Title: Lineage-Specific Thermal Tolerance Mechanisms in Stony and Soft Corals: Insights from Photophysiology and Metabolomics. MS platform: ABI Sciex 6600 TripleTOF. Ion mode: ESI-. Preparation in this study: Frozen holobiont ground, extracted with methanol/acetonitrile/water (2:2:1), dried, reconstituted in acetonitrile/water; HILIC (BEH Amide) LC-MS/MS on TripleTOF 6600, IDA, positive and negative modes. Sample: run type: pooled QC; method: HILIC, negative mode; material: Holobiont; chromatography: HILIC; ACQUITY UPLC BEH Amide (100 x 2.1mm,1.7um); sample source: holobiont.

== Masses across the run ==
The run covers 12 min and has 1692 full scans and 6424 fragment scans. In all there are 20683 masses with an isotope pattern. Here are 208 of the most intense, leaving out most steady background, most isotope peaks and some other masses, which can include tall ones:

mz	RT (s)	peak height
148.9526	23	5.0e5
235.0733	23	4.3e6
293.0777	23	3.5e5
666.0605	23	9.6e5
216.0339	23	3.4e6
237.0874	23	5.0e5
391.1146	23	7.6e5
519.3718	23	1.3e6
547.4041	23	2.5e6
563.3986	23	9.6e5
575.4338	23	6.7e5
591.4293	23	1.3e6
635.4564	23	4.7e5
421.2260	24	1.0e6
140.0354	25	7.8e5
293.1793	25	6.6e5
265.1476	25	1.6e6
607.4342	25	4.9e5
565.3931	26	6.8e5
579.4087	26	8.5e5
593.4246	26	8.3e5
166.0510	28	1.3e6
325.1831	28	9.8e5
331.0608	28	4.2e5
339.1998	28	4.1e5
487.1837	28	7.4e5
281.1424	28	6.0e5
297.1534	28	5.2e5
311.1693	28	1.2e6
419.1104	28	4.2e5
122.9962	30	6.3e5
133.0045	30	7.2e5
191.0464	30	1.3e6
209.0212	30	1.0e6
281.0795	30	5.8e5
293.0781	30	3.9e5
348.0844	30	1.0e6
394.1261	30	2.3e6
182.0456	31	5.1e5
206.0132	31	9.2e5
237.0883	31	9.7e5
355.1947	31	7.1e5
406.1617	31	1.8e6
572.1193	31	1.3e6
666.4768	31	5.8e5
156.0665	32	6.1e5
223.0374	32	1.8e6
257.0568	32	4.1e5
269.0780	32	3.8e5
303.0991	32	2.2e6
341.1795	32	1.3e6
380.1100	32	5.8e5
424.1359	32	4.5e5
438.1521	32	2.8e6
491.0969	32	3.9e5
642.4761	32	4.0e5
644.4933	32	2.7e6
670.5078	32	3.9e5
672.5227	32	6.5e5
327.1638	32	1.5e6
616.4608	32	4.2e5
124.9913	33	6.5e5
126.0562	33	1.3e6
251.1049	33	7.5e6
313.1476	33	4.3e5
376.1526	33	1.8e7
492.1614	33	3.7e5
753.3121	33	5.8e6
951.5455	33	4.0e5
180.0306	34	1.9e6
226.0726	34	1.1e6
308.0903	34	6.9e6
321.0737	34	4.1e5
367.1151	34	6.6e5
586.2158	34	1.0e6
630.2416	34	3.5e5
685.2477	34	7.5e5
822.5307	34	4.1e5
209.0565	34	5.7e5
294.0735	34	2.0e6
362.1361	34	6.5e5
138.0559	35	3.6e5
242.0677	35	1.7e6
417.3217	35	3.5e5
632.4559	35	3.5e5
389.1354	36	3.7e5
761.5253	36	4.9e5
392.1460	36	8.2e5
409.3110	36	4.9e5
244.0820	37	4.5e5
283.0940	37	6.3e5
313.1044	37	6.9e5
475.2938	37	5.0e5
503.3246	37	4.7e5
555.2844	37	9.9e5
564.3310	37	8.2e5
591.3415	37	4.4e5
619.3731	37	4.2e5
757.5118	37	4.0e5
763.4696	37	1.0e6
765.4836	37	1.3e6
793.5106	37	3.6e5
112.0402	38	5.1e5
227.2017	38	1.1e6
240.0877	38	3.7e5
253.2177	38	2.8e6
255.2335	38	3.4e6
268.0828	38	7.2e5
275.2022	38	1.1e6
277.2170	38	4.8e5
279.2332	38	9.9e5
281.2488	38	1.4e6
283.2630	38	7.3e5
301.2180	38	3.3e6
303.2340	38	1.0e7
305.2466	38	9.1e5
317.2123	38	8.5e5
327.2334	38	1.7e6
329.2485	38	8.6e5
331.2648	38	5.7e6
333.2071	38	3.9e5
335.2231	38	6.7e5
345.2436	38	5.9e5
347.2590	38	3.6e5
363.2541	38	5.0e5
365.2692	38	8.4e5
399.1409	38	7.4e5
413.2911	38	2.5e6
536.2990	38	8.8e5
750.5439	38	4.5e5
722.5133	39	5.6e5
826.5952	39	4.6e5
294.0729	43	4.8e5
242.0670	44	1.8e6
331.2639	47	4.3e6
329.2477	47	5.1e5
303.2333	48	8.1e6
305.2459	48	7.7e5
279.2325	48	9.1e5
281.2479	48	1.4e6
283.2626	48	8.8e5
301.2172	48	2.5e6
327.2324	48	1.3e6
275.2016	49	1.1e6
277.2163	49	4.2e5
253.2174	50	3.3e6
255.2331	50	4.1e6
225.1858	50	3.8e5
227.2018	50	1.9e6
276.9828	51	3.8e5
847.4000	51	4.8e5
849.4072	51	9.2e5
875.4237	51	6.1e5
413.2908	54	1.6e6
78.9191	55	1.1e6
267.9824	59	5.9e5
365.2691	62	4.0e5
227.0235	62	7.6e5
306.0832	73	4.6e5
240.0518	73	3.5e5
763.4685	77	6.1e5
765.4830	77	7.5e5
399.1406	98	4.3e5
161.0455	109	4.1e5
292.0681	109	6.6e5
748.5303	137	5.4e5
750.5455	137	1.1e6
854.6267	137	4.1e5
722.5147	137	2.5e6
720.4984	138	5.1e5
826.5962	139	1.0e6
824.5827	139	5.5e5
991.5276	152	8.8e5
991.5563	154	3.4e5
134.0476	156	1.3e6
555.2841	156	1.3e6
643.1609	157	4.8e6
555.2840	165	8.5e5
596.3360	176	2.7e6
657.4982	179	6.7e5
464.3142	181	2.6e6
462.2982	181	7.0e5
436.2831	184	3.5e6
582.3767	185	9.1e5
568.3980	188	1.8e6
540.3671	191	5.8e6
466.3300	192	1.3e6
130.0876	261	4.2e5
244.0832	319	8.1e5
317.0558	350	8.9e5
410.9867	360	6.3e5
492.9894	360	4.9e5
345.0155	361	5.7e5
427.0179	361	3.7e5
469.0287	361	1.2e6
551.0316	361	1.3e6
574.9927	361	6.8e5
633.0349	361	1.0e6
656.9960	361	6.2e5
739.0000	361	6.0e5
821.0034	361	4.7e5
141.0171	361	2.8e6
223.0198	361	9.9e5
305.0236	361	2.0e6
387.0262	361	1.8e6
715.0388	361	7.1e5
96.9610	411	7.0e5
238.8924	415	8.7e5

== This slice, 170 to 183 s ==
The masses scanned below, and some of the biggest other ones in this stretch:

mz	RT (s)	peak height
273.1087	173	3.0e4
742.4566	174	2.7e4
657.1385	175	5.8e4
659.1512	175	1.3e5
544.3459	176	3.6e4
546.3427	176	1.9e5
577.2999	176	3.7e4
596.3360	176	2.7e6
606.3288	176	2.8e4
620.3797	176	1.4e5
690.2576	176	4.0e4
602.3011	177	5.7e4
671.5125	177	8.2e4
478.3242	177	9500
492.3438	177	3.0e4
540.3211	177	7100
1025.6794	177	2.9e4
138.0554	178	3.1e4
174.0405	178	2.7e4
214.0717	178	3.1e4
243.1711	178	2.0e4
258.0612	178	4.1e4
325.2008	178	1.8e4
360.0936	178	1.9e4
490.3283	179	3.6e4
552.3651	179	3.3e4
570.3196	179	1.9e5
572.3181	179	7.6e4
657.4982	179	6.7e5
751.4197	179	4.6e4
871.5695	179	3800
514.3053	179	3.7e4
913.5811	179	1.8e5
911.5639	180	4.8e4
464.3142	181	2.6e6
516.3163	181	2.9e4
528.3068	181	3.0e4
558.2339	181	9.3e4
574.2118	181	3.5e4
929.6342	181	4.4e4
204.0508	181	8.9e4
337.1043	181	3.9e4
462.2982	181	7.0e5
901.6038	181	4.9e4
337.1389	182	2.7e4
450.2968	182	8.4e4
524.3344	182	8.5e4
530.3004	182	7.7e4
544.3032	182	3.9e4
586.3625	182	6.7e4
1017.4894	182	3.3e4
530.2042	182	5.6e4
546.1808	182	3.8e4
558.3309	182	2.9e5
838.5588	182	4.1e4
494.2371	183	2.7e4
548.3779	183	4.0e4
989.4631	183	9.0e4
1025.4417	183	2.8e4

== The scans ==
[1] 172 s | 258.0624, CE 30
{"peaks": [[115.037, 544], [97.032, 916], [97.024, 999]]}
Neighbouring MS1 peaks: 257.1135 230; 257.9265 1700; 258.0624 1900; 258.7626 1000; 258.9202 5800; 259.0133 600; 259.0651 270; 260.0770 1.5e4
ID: Composition C10H12NO7-; not identified further. A better scan would help confirm this. Much of the strong signal is not assigned to this ion. The spectrum may be mixed.

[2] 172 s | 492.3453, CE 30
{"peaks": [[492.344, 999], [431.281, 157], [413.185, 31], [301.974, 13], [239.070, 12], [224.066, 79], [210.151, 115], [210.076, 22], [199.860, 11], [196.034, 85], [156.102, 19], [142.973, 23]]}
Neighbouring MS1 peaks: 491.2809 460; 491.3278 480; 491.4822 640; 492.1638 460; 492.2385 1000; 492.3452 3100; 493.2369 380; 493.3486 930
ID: A weak lead: LPE O-20:1, C25H52NO6P, [M-H]-. A better scan would help confirm this. Estimated probability 0.50.
Annotated peaks:
- 156.102 = C8H14NO2-
- 210.151 = C12H20NO2-
- 492.344 = precursor

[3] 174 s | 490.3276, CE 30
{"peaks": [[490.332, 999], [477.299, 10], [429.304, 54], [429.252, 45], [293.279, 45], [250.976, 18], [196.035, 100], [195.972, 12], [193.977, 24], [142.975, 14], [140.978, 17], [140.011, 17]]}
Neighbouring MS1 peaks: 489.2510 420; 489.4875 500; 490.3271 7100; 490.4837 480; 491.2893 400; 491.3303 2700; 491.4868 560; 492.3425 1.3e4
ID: Composition C25H49NO6P-; not identified further. A better scan would help confirm this.

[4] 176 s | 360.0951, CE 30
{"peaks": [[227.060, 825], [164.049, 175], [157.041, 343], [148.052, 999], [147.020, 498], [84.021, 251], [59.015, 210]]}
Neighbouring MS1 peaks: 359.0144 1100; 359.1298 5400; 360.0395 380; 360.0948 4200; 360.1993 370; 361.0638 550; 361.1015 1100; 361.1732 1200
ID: Fragments with one fitting formula: 59.015 C2H3O2-. No confident formula. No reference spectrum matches.

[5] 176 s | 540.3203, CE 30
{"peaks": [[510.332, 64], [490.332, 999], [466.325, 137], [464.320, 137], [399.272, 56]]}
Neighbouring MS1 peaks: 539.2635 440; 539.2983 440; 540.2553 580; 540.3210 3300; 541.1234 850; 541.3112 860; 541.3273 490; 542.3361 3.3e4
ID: Ion formula probably C26H52ClNO6P-. Another ion of the same compound would help confirm this.

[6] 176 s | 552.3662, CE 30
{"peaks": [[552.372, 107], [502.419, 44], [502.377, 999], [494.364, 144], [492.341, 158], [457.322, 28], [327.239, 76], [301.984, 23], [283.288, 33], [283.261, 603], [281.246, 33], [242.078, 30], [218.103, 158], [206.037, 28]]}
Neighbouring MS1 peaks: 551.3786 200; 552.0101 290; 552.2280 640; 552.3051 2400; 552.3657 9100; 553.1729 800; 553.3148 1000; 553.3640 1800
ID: Comes out with scan 2, and the two masses fit one molecule, C25H52NO6P, as [M-H]- there and [M+CH3COO]- here. The ion is then C27H55NO8P-.
Annotated peaks:
- 218.103 = C9H16NO5-
- 283.261 = C18H35O2-
- 492.341 = C25H51NO6P- (C2H4O2 lost)

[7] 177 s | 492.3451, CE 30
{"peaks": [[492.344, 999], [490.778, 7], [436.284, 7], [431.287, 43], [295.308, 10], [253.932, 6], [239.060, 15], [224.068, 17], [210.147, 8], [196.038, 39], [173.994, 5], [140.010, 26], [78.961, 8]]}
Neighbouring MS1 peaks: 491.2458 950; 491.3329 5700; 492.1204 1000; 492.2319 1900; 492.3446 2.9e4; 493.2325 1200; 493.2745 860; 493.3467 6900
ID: Composition C25H51NO6P-; not identified further. A better scan would help confirm this.

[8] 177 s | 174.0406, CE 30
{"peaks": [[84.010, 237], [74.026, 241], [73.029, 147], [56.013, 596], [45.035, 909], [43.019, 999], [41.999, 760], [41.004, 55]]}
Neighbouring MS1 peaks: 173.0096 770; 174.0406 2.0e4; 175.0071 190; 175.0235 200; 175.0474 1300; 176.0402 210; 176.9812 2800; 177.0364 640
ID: C6H8NO5-; most likely C6H9NO5 as [M-H]-. No structure assigned. Estimated probability 0.99. Likely class: Carboxylic acids and derivatives.
Annotated peaks:
- 41.004 = C2HO-
- 41.999 = CNO-
- 43.019 = C2H3O-
- 45.035 = C2H5O-
- 56.013 = C2H2NO-
- 73.029 = C3H5O2-
- 74.026 = C2H4NO2-
- 84.010 = C3H2NO2- (C3H6O3 lost)
Structure candidates for C6H9NO5 [M-H]-, most likely first:
- 2-[(2-ethoxy-2-oxoacetyl)amino]acetic acid, CCOC(=O)C(=O)NCC(=O)O (37%)
- 1-O-ethyl 2-O-[(2E)-2-hydroxyiminoethyl], CCOC(=O)C(=O)OCC=NO (5%)
- 2-[(2-ethoxy-2-oxoethyl)amino]-2-oxoacetic acid, CCOC(=O)CNC(=O)C(=O)O (3%)
- something else (55%)

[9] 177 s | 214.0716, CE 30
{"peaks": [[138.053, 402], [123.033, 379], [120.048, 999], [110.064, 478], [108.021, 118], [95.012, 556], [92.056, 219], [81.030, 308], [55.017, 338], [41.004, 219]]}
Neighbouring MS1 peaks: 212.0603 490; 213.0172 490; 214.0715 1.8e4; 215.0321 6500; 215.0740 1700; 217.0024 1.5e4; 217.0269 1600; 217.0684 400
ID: Composition C9H12NO5-; not identified further. Another ion of the same compound would help confirm this. Much of the strong signal is not assigned to this ion.

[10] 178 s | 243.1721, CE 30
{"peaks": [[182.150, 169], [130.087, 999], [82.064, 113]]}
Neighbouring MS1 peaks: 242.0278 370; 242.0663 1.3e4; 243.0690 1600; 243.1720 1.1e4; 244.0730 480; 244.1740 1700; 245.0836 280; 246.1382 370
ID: C12H23N2O3-; most likely C12H24N2O3 as [M-H]-. No structure assigned. Estimated probability 0.99.
Annotated peaks:
- 130.087 = C6H12NO2-
Structure candidates for C12H24N2O3 [M-H]-, most likely first:
- 2-(6-aminohexanoylamino)-4-methylpentanoic acid, CC(C)CC(NC(=O)CCCCCN)C(=O)O (13%)
- Leucylleucine, CC(C)CC(N)C(=O)NC(CC(C)C)C(=O)O (5%)
- something else (82%)

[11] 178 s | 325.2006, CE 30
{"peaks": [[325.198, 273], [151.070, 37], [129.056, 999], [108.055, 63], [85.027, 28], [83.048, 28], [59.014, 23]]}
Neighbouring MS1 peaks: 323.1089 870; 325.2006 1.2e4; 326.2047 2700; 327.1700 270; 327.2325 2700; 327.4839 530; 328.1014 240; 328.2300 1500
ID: Composition C18H29O5-; not identified further. A better scan would help confirm this. Estimated probability 0.97.
Annotated peaks:
- 129.056 = C6H9O3-
- 325.198 = precursor

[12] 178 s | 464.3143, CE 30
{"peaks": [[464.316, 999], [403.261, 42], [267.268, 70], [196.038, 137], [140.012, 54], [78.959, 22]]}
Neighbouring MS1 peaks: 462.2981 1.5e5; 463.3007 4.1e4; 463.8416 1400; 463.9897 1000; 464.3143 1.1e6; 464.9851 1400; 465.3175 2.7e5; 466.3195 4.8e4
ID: Composition C23H47NO6P-; not identified further. Estimated probability 1.00.
Annotated peaks:
- 78.959 = O3P-
- 140.012 = C2H7NO4P-
- 196.038 = C5H11NO5P-
- 267.268 = C18H35O-
- 403.261 = C21H40O5P- (C2H7NO lost)
- 464.316 = precursor

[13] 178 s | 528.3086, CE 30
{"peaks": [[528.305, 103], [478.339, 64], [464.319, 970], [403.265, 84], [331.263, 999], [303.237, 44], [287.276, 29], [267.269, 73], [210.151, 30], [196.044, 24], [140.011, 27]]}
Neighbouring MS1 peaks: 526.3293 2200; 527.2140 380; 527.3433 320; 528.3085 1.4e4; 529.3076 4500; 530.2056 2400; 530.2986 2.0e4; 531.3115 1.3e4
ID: Fragments are those of a lysophosphatidylethanolamine. Mass fits LPE 22:4, C27H48NO7P, as [M-H]-.
Annotated peaks:
- 267.269 = C18H35O-
- 331.263 = C22H35O2-
- 528.305 = precursor

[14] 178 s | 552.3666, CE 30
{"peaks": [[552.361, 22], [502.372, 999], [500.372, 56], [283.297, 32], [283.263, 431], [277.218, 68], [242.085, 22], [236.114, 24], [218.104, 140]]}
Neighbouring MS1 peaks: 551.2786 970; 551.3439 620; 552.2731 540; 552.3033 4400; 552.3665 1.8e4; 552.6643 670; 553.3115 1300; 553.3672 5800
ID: Appears at about the same time as scan 2, and the two masses fit one molecule, C25H52NO6P, as [M-H]- there and [M+CH3COO]- here. From this scan alone: [M+Cl]- of C28H55NO7; a weak lead is LDGCC 18:0, CCCCCCCCCCCCCCCCCC(=O)OCC(O)COC(OCC[N+](C)(C)C)C(=O)[O-] or something close to it. Estimated probability 0.57.
Annotated peaks:
- 218.104 = C9H16NO5-
- 277.218 = C18H29O2-
- 283.263 = C18H35O2-
- 502.372 = C27H52NO7- (CH3Cl lost)
- 552.361 = precursor

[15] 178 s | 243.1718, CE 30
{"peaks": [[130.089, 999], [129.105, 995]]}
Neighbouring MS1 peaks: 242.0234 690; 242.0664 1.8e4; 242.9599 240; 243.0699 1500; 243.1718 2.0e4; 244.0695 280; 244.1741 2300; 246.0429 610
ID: Composition C12H23N2O3-; not identified further. A better scan would help confirm this. Much of the strong signal is not assigned to this ion.

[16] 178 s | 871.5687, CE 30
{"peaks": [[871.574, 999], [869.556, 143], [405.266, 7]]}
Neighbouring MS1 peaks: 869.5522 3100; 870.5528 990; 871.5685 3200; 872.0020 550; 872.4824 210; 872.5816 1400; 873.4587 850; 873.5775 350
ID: Ion formula probably C47H84O12P-. A better scan would help confirm this.

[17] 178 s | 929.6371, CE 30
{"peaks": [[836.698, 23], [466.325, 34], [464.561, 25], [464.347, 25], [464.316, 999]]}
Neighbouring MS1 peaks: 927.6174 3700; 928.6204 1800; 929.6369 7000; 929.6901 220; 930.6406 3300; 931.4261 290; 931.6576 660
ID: Elutes with scan 12, and together they fit one molecule, C23H48NO6P, as [M-H]- there and [2M-H]- here. So this ion is probably C46H95N2O12P2-.

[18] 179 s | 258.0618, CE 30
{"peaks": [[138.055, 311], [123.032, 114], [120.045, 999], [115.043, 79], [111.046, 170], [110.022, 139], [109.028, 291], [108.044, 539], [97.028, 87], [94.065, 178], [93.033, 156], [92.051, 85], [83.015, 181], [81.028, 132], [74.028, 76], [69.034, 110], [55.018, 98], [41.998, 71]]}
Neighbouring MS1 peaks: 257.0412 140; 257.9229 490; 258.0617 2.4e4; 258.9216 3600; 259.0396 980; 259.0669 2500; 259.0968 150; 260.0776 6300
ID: C10H12NO7-; most likely C10H13NO7 as [M-H]-. No structure assigned. Estimated probability 0.93.
Annotated peaks:
- 41.998 = CNO-
- 55.018 = C3H3O-
- 69.034 = C4H5O-
- 83.015 = C4H3O2-
- 92.051 = C6H6N-
- 94.065 = C6H8N-
- 108.044 = C6H6NO-
- 109.028 = C6H5O2-
- 111.046 = C6H7O2-
- 120.045 = C7H6NO-
- 138.055 = C7H8NO2-

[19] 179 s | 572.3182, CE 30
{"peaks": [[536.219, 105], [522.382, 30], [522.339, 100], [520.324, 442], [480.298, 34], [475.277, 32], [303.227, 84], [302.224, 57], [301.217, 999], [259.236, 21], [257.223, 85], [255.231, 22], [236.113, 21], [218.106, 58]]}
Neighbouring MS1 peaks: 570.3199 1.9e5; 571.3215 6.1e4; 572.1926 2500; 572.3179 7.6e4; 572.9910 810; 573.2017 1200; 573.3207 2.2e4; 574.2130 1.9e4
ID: Ranked ion formulas (unconfirmed): C27H46N3O10-, score 0.10. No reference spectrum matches.

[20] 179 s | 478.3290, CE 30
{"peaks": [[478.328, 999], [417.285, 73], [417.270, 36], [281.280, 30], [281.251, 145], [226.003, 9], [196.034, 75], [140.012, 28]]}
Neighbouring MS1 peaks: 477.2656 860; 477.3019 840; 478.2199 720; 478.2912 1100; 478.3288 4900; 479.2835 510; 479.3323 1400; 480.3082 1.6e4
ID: A weak lead: LPE O-19:1, C24H50NO6P, [M-H]-.

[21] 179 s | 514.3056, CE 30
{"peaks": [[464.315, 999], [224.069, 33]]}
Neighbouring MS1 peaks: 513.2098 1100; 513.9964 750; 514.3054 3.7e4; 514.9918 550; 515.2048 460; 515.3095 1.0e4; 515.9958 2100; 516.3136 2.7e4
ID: C24H50ClNO6P-; most likely C24H50NO6P as [M+Cl]-. No structure assigned.

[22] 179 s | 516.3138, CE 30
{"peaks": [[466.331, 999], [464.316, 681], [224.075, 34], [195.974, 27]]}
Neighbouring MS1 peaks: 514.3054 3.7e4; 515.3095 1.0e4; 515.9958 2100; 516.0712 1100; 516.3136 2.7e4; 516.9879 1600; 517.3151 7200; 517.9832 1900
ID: Ion formula probably C24H50ClNO6P-. What was isolated is the M+2 isotope of that ion.

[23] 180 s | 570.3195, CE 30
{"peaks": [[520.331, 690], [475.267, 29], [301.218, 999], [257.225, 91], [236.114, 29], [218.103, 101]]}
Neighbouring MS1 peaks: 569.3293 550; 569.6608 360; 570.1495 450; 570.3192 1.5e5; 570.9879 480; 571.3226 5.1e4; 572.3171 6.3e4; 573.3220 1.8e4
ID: Ranked ion formulas (unconfirmed): C29H49NO8P-, score 0.65. The first would be C29H50NO8P as [M-H]-. Under C29H49NO8P-: fragment formulas: 301.218 C20H29O2-, 257.225 C19H29-, 218.103 C9H16NO5-. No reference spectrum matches.

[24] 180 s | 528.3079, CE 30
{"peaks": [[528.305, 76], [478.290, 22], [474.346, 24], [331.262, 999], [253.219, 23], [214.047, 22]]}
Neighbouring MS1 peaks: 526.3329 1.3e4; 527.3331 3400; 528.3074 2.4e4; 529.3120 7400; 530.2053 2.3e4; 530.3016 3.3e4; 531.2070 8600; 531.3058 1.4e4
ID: lysophosphatidylethanolamine; LPE 22:4; C27H48NO7P; [M-H]-.
Annotated peaks:
- 331.262 = C22H35O2-
- 528.305 = precursor

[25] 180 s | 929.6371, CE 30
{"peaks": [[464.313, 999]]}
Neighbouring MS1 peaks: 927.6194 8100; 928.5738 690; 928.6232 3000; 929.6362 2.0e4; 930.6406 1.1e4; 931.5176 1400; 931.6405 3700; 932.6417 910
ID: Appears at about the same time as scan 12, and the two masses fit one molecule, C23H48NO6P, as [M-H]- there and [2M-H]- here. The ion is then C46H95N2O12P2-.

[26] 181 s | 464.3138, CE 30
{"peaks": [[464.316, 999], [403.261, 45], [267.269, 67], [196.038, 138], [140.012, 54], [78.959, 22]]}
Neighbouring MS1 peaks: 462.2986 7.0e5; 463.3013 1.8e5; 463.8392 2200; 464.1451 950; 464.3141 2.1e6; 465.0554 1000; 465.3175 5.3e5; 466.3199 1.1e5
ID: Composition C23H47NO6P-; not identified further. Estimated probability 1.00.
Annotated peaks:
- 78.959 = O3P-
- 140.012 = C2H7NO4P-
- 196.038 = C5H11NO5P-
- 267.269 = C18H35O-
- 403.261 = C21H40O5P- (C2H7NO lost)
- 464.316 = precursor

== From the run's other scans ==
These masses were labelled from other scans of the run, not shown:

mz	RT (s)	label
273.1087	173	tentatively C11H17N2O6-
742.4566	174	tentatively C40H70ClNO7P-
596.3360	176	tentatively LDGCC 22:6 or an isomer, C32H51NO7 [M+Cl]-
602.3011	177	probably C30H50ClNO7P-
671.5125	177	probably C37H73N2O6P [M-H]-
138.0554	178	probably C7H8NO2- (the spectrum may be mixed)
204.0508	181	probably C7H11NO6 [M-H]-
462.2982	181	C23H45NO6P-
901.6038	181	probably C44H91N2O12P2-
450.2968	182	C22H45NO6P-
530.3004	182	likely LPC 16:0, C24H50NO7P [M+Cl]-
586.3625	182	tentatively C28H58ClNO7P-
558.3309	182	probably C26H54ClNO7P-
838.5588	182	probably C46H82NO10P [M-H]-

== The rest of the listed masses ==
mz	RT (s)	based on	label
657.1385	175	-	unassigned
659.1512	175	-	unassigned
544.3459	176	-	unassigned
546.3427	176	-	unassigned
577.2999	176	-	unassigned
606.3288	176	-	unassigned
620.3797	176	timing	probably [M+CH3COO]- of the molecule that gives 596.3360 (tentatively LDGCC 22:6 or an isomer)
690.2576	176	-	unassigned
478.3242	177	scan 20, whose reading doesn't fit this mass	unassigned
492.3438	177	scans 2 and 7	tentatively LPE O-20:1, C25H52NO6P [M-H]-
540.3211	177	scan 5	tentatively C26H52ClNO6P-
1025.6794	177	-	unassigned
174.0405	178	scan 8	probably C6H9NO5 [M-H]-
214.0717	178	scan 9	probably C9H12NO5- (the spectrum may be mixed)
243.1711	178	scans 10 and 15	probably C12H24N2O3 [M-H]-
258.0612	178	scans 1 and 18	probably C10H13NO7 [M-H]-
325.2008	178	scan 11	probably C18H29O5-
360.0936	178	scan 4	unassigned
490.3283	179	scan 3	probably C25H49NO6P-
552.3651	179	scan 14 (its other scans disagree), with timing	tentatively LDGCC 18:0 or an isomer, C28H55NO7 [M+Cl]-, though it may just be [M+CH3COO]- of the molecule that gives 492.3438 (tentatively LPE O-20:1)
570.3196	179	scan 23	unassigned
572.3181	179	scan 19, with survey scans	probably an isotope peak of 570.3196
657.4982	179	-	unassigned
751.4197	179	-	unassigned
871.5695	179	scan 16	tentatively C47H84O12P-
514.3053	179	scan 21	probably C24H50NO6P [M+Cl]-
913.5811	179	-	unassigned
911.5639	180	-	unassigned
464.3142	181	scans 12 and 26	C23H47NO6P-, which with 524.3344 and 929.6342 fits [M-H]- of C23H48NO6P
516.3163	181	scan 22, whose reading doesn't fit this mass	unassigned
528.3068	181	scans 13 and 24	LPE 22:4, C27H48NO7P [M-H]-
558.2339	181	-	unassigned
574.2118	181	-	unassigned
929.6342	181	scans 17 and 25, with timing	probably [2M-H]- of the molecule that gives 464.3142 (C23H48NO6P)
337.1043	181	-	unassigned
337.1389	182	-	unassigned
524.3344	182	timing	probably [M+CH3COO]- of the molecule that gives 464.3142 (C23H48NO6P)
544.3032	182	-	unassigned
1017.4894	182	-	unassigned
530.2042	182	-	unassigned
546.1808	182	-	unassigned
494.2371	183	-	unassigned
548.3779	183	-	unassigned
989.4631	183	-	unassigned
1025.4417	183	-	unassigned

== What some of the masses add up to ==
- At 176 s, 2 masses probably come from one molecule, tentatively LDGCC 22:6 or an isomer (C32H51NO7): 596.3360 [M+Cl]- and 620.3797 [M+CH3COO]-.
- At 181 s, 3 masses probably come from one molecule, C23H48NO6P: 464.3142 [M-H]-, 524.3344 [M+CH3COO]- and 929.6342 [2M-H]-.